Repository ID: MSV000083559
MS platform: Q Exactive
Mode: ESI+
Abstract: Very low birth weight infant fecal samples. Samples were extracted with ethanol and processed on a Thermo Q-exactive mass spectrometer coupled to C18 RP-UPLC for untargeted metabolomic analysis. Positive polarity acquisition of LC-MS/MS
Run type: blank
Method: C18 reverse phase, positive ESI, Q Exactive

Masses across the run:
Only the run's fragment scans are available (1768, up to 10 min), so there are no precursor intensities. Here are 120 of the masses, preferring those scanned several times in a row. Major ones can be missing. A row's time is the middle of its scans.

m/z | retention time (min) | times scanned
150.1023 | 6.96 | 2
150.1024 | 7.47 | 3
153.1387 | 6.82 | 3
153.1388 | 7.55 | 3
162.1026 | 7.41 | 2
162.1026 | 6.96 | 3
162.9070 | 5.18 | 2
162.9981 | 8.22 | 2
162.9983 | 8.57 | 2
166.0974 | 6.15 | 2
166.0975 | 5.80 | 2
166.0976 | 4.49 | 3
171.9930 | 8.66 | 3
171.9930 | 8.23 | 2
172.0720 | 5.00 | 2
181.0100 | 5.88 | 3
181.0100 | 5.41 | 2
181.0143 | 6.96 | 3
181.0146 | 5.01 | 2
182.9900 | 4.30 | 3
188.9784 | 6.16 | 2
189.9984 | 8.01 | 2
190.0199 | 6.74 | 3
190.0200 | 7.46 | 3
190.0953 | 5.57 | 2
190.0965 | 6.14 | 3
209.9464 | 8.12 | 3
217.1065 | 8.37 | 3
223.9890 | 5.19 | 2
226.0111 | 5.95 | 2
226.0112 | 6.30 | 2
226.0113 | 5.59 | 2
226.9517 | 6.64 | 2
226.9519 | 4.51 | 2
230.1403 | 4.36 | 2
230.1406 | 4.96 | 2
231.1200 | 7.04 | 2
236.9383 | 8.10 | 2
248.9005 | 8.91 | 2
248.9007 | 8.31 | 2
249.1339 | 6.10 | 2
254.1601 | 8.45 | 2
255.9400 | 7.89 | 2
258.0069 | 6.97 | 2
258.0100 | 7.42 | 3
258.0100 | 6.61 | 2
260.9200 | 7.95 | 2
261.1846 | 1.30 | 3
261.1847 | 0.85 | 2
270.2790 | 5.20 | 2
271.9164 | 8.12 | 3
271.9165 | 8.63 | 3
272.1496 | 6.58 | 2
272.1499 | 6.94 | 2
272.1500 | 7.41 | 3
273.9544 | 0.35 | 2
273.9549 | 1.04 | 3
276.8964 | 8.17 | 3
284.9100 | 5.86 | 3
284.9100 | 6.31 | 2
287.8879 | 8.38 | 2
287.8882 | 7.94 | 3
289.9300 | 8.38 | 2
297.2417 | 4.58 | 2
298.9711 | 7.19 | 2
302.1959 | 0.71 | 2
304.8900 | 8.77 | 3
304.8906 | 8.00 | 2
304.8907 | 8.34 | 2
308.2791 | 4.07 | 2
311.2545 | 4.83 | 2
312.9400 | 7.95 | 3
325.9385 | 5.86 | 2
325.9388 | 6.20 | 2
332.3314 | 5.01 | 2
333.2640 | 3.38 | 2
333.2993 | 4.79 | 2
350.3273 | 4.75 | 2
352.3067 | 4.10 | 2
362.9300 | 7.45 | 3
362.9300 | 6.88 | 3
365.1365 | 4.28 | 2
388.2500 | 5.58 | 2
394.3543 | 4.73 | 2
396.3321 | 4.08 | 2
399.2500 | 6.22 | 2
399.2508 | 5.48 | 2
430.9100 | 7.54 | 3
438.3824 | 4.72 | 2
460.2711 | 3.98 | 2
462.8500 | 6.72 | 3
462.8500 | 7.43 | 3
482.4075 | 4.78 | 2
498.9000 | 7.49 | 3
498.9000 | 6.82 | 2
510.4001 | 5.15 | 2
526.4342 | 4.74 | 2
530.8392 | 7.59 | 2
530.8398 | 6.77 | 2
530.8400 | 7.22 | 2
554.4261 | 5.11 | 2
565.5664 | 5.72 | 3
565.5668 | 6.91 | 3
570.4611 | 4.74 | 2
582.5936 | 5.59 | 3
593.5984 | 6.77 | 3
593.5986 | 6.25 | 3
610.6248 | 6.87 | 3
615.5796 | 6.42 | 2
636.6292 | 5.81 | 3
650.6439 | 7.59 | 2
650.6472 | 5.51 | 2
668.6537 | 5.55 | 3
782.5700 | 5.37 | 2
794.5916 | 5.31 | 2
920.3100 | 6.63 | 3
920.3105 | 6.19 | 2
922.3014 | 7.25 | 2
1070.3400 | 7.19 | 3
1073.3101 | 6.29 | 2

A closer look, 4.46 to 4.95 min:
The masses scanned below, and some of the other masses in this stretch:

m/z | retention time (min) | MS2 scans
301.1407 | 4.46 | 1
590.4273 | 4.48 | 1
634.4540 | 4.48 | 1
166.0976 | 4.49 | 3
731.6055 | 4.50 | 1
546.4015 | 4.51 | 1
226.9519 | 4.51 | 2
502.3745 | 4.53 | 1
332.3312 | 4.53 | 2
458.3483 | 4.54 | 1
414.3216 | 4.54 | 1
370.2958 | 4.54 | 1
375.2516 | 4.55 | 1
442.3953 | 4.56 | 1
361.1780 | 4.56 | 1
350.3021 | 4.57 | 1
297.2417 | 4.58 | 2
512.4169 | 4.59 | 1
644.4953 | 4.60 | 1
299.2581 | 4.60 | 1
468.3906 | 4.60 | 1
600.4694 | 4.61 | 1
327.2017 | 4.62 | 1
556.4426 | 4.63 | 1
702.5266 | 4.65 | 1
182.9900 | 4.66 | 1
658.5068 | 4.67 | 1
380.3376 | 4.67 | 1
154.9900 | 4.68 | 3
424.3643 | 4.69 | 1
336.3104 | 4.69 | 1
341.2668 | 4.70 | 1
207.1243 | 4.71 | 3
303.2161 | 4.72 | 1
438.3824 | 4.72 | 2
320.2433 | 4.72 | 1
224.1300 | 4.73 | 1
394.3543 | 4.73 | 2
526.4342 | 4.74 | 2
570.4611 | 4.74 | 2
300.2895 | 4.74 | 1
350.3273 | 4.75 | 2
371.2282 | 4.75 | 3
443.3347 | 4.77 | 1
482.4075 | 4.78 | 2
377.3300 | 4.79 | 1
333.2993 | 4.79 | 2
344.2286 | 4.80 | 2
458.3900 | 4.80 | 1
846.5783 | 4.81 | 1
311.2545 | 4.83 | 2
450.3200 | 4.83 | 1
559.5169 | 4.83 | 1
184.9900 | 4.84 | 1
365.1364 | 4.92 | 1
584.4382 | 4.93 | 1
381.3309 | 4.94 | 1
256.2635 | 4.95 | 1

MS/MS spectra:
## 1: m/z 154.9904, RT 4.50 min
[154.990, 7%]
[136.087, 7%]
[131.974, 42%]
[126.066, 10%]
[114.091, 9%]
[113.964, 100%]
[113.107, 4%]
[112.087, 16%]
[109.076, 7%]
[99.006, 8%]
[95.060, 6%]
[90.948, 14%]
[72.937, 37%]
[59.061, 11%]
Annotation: Probably not a sample metabolite as such: iron adduct ion, FeC4H7N2O+.

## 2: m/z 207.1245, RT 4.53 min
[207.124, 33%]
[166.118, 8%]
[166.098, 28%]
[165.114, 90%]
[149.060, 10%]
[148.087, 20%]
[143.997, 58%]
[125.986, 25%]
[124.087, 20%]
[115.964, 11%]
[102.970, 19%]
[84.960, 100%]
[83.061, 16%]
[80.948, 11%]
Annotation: Composition C10H15N4O+; not identified further. Much of the strong signal is not assigned to this ion.

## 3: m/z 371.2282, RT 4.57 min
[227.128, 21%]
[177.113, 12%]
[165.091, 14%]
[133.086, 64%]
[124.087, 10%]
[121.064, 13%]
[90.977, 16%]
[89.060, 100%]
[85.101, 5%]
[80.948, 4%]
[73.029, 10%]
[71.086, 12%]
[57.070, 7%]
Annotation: [M+H]+ of C16H34O9; probably Octaethylene glycol, OCCOCCOCCOCCOCCOCCOCCOCCO or a near isomer. Likely class: Organooxygen compounds.
Structure candidates for C16H34O9 [M+H]+, most likely first: Octaethylene glycol, OCCOCCOCCOCCOCCOCCOCCOCCO 0.40; other 0.60

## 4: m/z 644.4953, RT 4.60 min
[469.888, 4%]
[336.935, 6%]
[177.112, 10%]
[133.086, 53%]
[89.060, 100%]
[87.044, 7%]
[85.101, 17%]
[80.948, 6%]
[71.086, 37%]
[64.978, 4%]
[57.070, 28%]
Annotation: Tentatively CCCCCCCCCCCCOCCOCCOCCOCCOCCOCCOCCOCCOCCOCCO or a related isomer (C32H66O11, [M+NH4]+). Likely class: Organooxygen compounds.

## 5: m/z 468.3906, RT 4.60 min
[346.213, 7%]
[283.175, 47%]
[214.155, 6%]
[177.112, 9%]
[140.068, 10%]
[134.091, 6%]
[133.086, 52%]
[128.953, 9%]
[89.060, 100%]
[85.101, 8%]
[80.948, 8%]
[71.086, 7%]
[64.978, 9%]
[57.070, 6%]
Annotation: Ion C24H54NO7+, likely [M+NH4]+ of C24H50O7; structure open. Likely class: Organooxygen compounds.
Structure candidates for C24H50O7 [M+NH4]+, most likely first: Hexaethylene glycol monododecyl ether, CCCCCCCCCCCCOCCOCCOCCOCCOCCOCCO 0.14; CCCCCCCCCCC(C)OCCOCCOCCOCCOCCOCCO (in silico) 0.10; CC(C)CC(C)CC(CC(C)C)OCCOCCOCCOCCOCCOCCO 0.05; other 0.71

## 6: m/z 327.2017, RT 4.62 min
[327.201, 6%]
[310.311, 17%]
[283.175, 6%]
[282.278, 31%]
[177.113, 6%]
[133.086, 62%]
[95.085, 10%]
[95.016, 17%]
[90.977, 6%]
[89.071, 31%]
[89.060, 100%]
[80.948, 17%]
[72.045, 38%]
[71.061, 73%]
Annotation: Tentatively heptaethylene glycol, OCCOCCOCCOCCOCCOCCOCCO or a related isomer (C14H30O8, [M+H]+). Much of the strong signal is not assigned to this ion.

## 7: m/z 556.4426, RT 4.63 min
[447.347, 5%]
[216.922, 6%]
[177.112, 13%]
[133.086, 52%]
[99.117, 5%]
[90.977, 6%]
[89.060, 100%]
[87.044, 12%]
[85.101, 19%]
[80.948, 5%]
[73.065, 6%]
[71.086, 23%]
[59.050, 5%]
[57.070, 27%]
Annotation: [M+NH4]+ of C28H58O9; probably Octaethylene glycol monododecyl ether, CCCCCCCCCCCCOCCOCCOCCOCCOCCOCCOCCOCCO or a near isomer. Likely class: Organooxygen compounds.

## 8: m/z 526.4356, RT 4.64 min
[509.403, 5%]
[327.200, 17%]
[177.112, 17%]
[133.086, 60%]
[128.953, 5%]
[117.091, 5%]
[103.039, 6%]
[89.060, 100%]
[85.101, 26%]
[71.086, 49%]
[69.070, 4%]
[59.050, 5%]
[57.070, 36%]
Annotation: Tentatively CCCCCCCCCCCCCOCCOCCOCCOCCOCCOCCOCCO or a related isomer (C27H56O8, [M+NH4]+). Likely class: Organooxygen compounds.

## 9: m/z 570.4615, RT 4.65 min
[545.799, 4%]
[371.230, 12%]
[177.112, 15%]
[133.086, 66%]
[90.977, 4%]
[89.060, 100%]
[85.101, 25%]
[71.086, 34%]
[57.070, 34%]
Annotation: Tentatively CCCCCCCCCCCCCOCCOCCOCCOCCOCCOCCOCCOCCO or a related isomer (C29H60O9, [M+NH4]+).

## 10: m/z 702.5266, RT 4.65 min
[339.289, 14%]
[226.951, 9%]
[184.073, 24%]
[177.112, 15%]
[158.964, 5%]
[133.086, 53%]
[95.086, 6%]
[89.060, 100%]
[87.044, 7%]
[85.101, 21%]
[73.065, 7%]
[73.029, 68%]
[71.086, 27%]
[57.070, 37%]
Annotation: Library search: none. Formula: undetermined. Low-mass fragments fit 89.060 C4H9O2+, 85.101 C6H13+, 73.029 C3H5O2+, 71.086 C5H11+, 57.070 C4H9+. Often a marker: 89.060 (polyethylene glycol unit); isomers are possible.

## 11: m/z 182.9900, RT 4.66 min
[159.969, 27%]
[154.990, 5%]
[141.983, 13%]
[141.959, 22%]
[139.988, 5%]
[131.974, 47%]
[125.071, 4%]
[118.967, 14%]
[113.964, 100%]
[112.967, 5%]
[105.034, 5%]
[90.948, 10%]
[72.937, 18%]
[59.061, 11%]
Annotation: Likely inorganic or metal-containing ion.

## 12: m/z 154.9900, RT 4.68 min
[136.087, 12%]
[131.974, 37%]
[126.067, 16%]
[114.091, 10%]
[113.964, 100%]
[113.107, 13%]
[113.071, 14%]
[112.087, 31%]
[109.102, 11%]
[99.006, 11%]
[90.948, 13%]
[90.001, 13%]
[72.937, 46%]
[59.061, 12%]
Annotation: Probably not a sample metabolite as such: iron adduct ion, FeC4H7N2O+.

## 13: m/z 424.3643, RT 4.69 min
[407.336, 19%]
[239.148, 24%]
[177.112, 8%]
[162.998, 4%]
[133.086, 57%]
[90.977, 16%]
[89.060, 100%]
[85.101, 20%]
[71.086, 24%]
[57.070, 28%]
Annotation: Tentatively Laureth-5, CCCCCCCCCCCCOCCOCCOCCOCCOCCO or a related isomer (C22H46O6, [M+NH4]+). Likely class: Organooxygen compounds.

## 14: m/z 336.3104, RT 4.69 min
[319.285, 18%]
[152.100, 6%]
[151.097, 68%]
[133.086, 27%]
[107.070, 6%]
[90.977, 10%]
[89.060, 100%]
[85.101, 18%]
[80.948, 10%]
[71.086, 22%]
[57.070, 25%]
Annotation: [M+NH4]+ of C18H38O4; probably Triethylene Glycol Monododecyl Ether, CCCCCCCCCCCCOCCOCCOCCO or a near isomer. Likely class: Organooxygen compounds.

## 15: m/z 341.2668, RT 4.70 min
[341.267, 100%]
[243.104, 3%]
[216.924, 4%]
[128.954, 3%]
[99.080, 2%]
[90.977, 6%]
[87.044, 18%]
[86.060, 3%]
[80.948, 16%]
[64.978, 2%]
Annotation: Comes out with scan 14, and the two masses fit one molecule, C18H38O4, as [M+NH4]+ there and [M+Na]+ here. From this scan alone: Ion formula probably C20H37O4+. A better scan would help confirm this.

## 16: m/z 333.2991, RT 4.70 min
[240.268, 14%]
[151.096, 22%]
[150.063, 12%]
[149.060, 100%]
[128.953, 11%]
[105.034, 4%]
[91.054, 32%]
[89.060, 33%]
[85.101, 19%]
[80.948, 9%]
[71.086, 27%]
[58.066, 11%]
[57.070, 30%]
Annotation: Ion C19H41O4+, likely [M+H]+ of C19H40O4; structure open. Likely class: Organooxygen compounds.
Structure candidates for C19H40O4 [M+H]+, most likely first: 2-[2-(2-tridecoxyethoxy)ethoxy]ethanol, CCCCCCCCCCCCCOCCOCCOCCO 0.37; 2-[2-[2-(11-methyldodecoxy)ethoxy]ethoxy]ethanol, CC(C)CCCCCCCCCCOCCOCCOCCO 0.03; other 0.60

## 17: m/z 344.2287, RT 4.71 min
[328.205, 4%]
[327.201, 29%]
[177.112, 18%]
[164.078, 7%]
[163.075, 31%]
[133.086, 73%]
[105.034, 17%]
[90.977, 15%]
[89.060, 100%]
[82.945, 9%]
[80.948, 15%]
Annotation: Likely heptaethylene glycol, OCCOCCOCCOCCOCCOCCOCCO (C14H30O8, [M+NH4]+). Likely class: Organooxygen compounds.
Structure candidates for C14H30O8 [M+NH4]+, most likely first: heptaethylene glycol, OCCOCCOCCOCCOCCOCCOCCO 0.86; other 0.14

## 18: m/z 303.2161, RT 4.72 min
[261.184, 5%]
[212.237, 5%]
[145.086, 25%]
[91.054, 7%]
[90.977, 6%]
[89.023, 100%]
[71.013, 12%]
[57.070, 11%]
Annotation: Tentatively dibutyl 2-butoxybutanedioate, CCCCOC(=O)CC(OCCCC)C(=O)OCCCC (C16H30O5, [M+H]+).
Structure candidates for C16H30O5 [M+H]+, most likely first: dibutyl 2-butoxybutanedioate, CCCCOC(=O)CC(OCCCC)C(=O)OCCCC 0.59; bis(2-methylpropyl) 2-(2-methylpropoxy)butanedioate, CC(C)COC(=O)CC(OCC(C)C)C(=O)OCC(C)C 0.09; other 0.32

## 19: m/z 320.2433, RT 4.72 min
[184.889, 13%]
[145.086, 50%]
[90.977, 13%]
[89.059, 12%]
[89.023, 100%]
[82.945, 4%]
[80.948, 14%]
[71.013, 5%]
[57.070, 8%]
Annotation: Comes out with scan 18, and the two masses fit one molecule, C16H30O5, as [M+H]+ there and [M+NH4]+ here. Tentatively dibutyl 2-butoxybutanedioate, CCCCOC(=O)CC(OCCCC)C(=O)OCCCC (C16H30O5, [M+NH4]+).
Structure candidates for C16H30O5 [M+NH4]+, most likely first: dibutyl 2-butoxybutanedioate, CCCCOC(=O)CC(OCCCC)C(=O)OCCCC 0.52; bis(2-methylpropyl) 2-(2-methylpropoxy)butanedioate, CC(C)COC(=O)CC(OCC(C)C)C(=O)OCC(C)C 0.15; bis(2-methylpropyl) 2-butoxybutanedioate, CCCCOC(CC(=O)OCC(C)C)C(=O)OCC(C)C 0.04; other 0.29

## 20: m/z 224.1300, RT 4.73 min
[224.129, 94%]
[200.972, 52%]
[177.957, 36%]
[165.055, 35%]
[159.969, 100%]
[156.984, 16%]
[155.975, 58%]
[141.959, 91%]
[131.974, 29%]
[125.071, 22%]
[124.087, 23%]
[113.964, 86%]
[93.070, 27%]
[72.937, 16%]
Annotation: Ion formula probably C12H18NO3+. A better scan would help confirm this. Much of the strong signal is not assigned to this ion.

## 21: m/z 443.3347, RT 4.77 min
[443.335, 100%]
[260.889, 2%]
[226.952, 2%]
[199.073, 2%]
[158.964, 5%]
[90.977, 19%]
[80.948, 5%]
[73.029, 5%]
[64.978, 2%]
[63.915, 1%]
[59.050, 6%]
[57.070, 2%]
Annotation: Composition C23H48NaO6+; not identified further. Another ion of the same compound would help confirm this.

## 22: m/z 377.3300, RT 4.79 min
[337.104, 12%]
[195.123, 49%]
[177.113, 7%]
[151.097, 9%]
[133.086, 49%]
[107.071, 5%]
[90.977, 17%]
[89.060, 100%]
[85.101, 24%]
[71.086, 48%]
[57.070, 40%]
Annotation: Ion C21H45O5+, likely [M+H]+ of C21H44O5; structure open.
Structure candidates for C21H44O5 [M+H]+, most likely first: 2-[2-[2-(2-tridecoxyethoxy)ethoxy]ethoxy]ethanol, CCCCCCCCCCCCCOCCOCCOCCOCCO 0.44; other 0.56

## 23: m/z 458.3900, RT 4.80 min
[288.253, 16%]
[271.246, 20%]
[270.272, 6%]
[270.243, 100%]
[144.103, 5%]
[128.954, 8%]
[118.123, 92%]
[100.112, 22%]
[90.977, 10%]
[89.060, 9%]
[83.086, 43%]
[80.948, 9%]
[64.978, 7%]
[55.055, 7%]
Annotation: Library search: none. Formula: undetermined. Low-mass fragments fit 118.123 C6H16NO+, 100.112 C6H14N+, 89.060 C4H9O2+, 83.086 C6H11+, 55.055 C4H7+.

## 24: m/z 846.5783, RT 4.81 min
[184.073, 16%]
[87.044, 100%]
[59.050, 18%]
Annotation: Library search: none. Formula: undetermined. Low-mass fragments fit 87.044 C4H7O2+, 59.050 C3H7O+.

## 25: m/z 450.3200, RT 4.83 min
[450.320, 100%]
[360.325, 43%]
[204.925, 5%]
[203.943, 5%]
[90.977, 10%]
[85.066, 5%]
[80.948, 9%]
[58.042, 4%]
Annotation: Ion C24H45NNaO5+, likely [M+Na]+ of C24H45NO5; structure open. A better scan would help confirm this.

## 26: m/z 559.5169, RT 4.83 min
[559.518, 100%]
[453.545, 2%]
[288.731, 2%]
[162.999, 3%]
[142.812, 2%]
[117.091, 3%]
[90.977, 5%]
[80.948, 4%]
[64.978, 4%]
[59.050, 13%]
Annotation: Likely inorganic or metal-containing ion. A better scan would help confirm this.

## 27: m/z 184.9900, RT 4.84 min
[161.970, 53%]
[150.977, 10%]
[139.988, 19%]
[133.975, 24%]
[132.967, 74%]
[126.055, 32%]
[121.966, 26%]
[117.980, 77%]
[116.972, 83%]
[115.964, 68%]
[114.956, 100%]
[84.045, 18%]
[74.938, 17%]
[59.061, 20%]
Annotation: Likely inorganic or metal-containing ion.

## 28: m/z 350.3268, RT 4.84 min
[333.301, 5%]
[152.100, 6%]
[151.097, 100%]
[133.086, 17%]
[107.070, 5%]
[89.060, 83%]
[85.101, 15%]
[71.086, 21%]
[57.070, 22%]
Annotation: Appears at about the same time as scan 16, and the two masses fit one molecule, C19H40O4, as [M+H]+ there and [M+NH4]+ here. Tentatively 2-[2-(2-tridecoxyethoxy)ethoxy]ethanol, CCCCCCCCCCCCCOCCOCCOCCO or a related isomer (C19H40O4, [M+NH4]+). Likely class: Organooxygen compounds.

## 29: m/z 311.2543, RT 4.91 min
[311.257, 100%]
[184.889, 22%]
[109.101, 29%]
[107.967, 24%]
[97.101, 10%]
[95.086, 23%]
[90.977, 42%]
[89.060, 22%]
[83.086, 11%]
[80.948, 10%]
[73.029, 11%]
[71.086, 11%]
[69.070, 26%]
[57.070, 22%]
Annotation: Ion formula probably C17H36NaO3+. Another ion of the same compound would help confirm this.

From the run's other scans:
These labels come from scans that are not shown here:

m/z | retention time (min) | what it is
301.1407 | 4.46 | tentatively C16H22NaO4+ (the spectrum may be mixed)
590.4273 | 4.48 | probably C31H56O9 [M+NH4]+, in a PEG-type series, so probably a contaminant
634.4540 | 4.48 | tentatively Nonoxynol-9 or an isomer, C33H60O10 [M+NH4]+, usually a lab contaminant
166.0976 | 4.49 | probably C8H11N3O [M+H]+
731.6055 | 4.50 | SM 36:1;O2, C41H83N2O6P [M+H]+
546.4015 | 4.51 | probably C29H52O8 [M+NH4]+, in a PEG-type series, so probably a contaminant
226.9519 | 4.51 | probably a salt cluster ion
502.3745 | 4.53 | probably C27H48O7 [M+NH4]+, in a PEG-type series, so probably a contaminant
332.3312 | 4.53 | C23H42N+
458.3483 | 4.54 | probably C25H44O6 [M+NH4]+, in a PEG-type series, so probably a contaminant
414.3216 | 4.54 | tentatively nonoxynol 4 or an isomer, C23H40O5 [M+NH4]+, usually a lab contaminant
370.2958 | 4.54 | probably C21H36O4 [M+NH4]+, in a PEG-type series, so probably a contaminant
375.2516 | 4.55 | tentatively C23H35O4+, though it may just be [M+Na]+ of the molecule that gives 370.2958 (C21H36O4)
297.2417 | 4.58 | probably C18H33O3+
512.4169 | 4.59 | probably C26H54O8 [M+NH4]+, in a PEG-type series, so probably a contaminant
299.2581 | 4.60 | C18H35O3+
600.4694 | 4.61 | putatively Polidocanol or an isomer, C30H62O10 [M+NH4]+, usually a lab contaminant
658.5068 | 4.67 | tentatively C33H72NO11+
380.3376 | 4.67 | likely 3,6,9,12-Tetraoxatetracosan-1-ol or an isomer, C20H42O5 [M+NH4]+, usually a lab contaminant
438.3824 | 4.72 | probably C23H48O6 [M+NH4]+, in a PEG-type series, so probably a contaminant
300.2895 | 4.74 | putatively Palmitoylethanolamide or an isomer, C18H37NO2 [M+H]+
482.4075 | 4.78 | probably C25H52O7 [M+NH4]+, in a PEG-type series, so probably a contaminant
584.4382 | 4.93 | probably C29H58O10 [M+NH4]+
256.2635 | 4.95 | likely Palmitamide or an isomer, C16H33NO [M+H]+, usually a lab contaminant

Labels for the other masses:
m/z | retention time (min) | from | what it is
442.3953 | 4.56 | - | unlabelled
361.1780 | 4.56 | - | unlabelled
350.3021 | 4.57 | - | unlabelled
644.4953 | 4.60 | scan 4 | tentatively CCCCCCCCCCCCOCCOCCOCCOCCOCCOCCOCCOCCOCCOCCO or an isomer, C32H66O11 [M+NH4]+, usually a lab contaminant
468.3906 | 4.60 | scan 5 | probably C24H50O7 [M+NH4]+, in a PEG-type series, so probably a contaminant
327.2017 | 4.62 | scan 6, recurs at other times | tentatively heptaethylene glycol or an isomer, C14H30O8 [M+H]+ (the spectrum may be mixed), usually a lab contaminant (perhaps background, or a peak's tail)
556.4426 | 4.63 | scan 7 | likely Octaethylene glycol monododecyl ether or an isomer, C28H58O9 [M+NH4]+, usually a lab contaminant
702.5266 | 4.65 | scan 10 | unlabelled
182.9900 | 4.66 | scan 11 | probably an inorganic or metal-containing ion
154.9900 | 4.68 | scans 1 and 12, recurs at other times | probably an iron adduct ion (perhaps background, or a peak's tail)
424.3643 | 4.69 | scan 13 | tentatively Laureth-5 or an isomer, C22H46O6 [M+NH4]+, usually a lab contaminant
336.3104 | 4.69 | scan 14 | likely Triethylene Glycol Monododecyl Ether or an isomer, C18H38O4 [M+NH4]+, usually a lab contaminant
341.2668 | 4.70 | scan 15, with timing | tentatively C20H37O4+, though it may just be [M+Na]+ of the molecule that gives 336.3104 (likely Triethylene Glycol Monododecyl Ether or an isomer), usually a lab contaminant
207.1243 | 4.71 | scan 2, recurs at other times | probably C10H15N4O+ (the spectrum may be mixed) (perhaps background, or a peak's tail)
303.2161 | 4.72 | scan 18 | tentatively dibutyl 2-butoxybutanedioate, C16H30O5 [M+H]+, usually a lab contaminant
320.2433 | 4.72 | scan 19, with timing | probably [M+NH4]+ of the molecule that gives 303.2161 (tentatively dibutyl 2-butoxybutanedioate), usually a lab contaminant
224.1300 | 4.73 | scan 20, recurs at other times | tentatively C12H18NO3+ (the spectrum may be mixed) (perhaps background, or a peak's tail)
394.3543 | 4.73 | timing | probably [M+NH4]+ of the molecule that gives 377.3300 (C21H44O5)
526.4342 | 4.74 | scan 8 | tentatively CCCCCCCCCCCCCOCCOCCOCCOCCOCCOCCOCCO or an isomer, C27H56O8 [M+NH4]+, usually a lab contaminant
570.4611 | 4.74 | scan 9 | tentatively CCCCCCCCCCCCCOCCOCCOCCOCCOCCOCCOCCOCCO or an isomer, C29H60O9 [M+NH4]+, usually a lab contaminant
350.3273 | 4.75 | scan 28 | tentatively 2-[2-(2-tridecoxyethoxy)ethoxy]ethanol or an isomer, C19H40O4 [M+NH4]+, usually a lab contaminant
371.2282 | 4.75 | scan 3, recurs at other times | likely Octaethylene glycol or an isomer, C16H34O9 [M+H]+, usually a lab contaminant (perhaps background, or a peak's tail)
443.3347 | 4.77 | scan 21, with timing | probably [M+Na]+ of the molecule that gives 438.3824 (C23H48O6), in a PEG-type series, so probably a contaminant
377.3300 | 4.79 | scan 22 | probably C21H44O5 [M+H]+
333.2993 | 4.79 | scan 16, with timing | probably [M+H]+ of the molecule that gives 350.3273 (tentatively 2-[2-(2-tridecoxyethoxy)ethoxy]ethanol or an isomer), usually a lab contaminant
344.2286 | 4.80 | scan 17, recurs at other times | likely heptaethylene glycol, C14H30O8 [M+NH4]+, usually a lab contaminant (perhaps background, or a peak's tail)
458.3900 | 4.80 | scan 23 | unlabelled
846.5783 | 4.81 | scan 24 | unlabelled
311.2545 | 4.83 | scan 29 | tentatively C17H36NaO3+
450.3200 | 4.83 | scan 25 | probably C24H45NO5 [M+Na]+
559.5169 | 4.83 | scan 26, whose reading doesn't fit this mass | unlabelled
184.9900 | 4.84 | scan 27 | probably an inorganic or metal-containing ion
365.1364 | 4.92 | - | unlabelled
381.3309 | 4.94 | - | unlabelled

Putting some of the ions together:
- At 4.72 min, 2 masses probably come from one molecule, tentatively dibutyl 2-butoxybutanedioate (C16H30O5), usually a lab contaminant: 303.2161 [M+H]+ and 320.2433 [M+NH4]+.
- At 4.72 min, 2 masses probably come from one molecule, C23H48O6, in a PEG-type series, so probably a contaminant: 438.3824 [M+NH4]+ and 443.3347 [M+Na]+.
- At 4.75 min, 2 masses probably come from one molecule, tentatively 2-[2-(2-tridecoxyethoxy)ethoxy]ethanol or an isomer (C19H40O4), usually a lab contaminant: 350.3273 [M+NH4]+ and 333.2993 [M+H]+.
- At 4.79 min, 2 masses probably come from one molecule, C21H44O5: 377.3300 [M+H]+ and 394.3543 [M+NH4]+.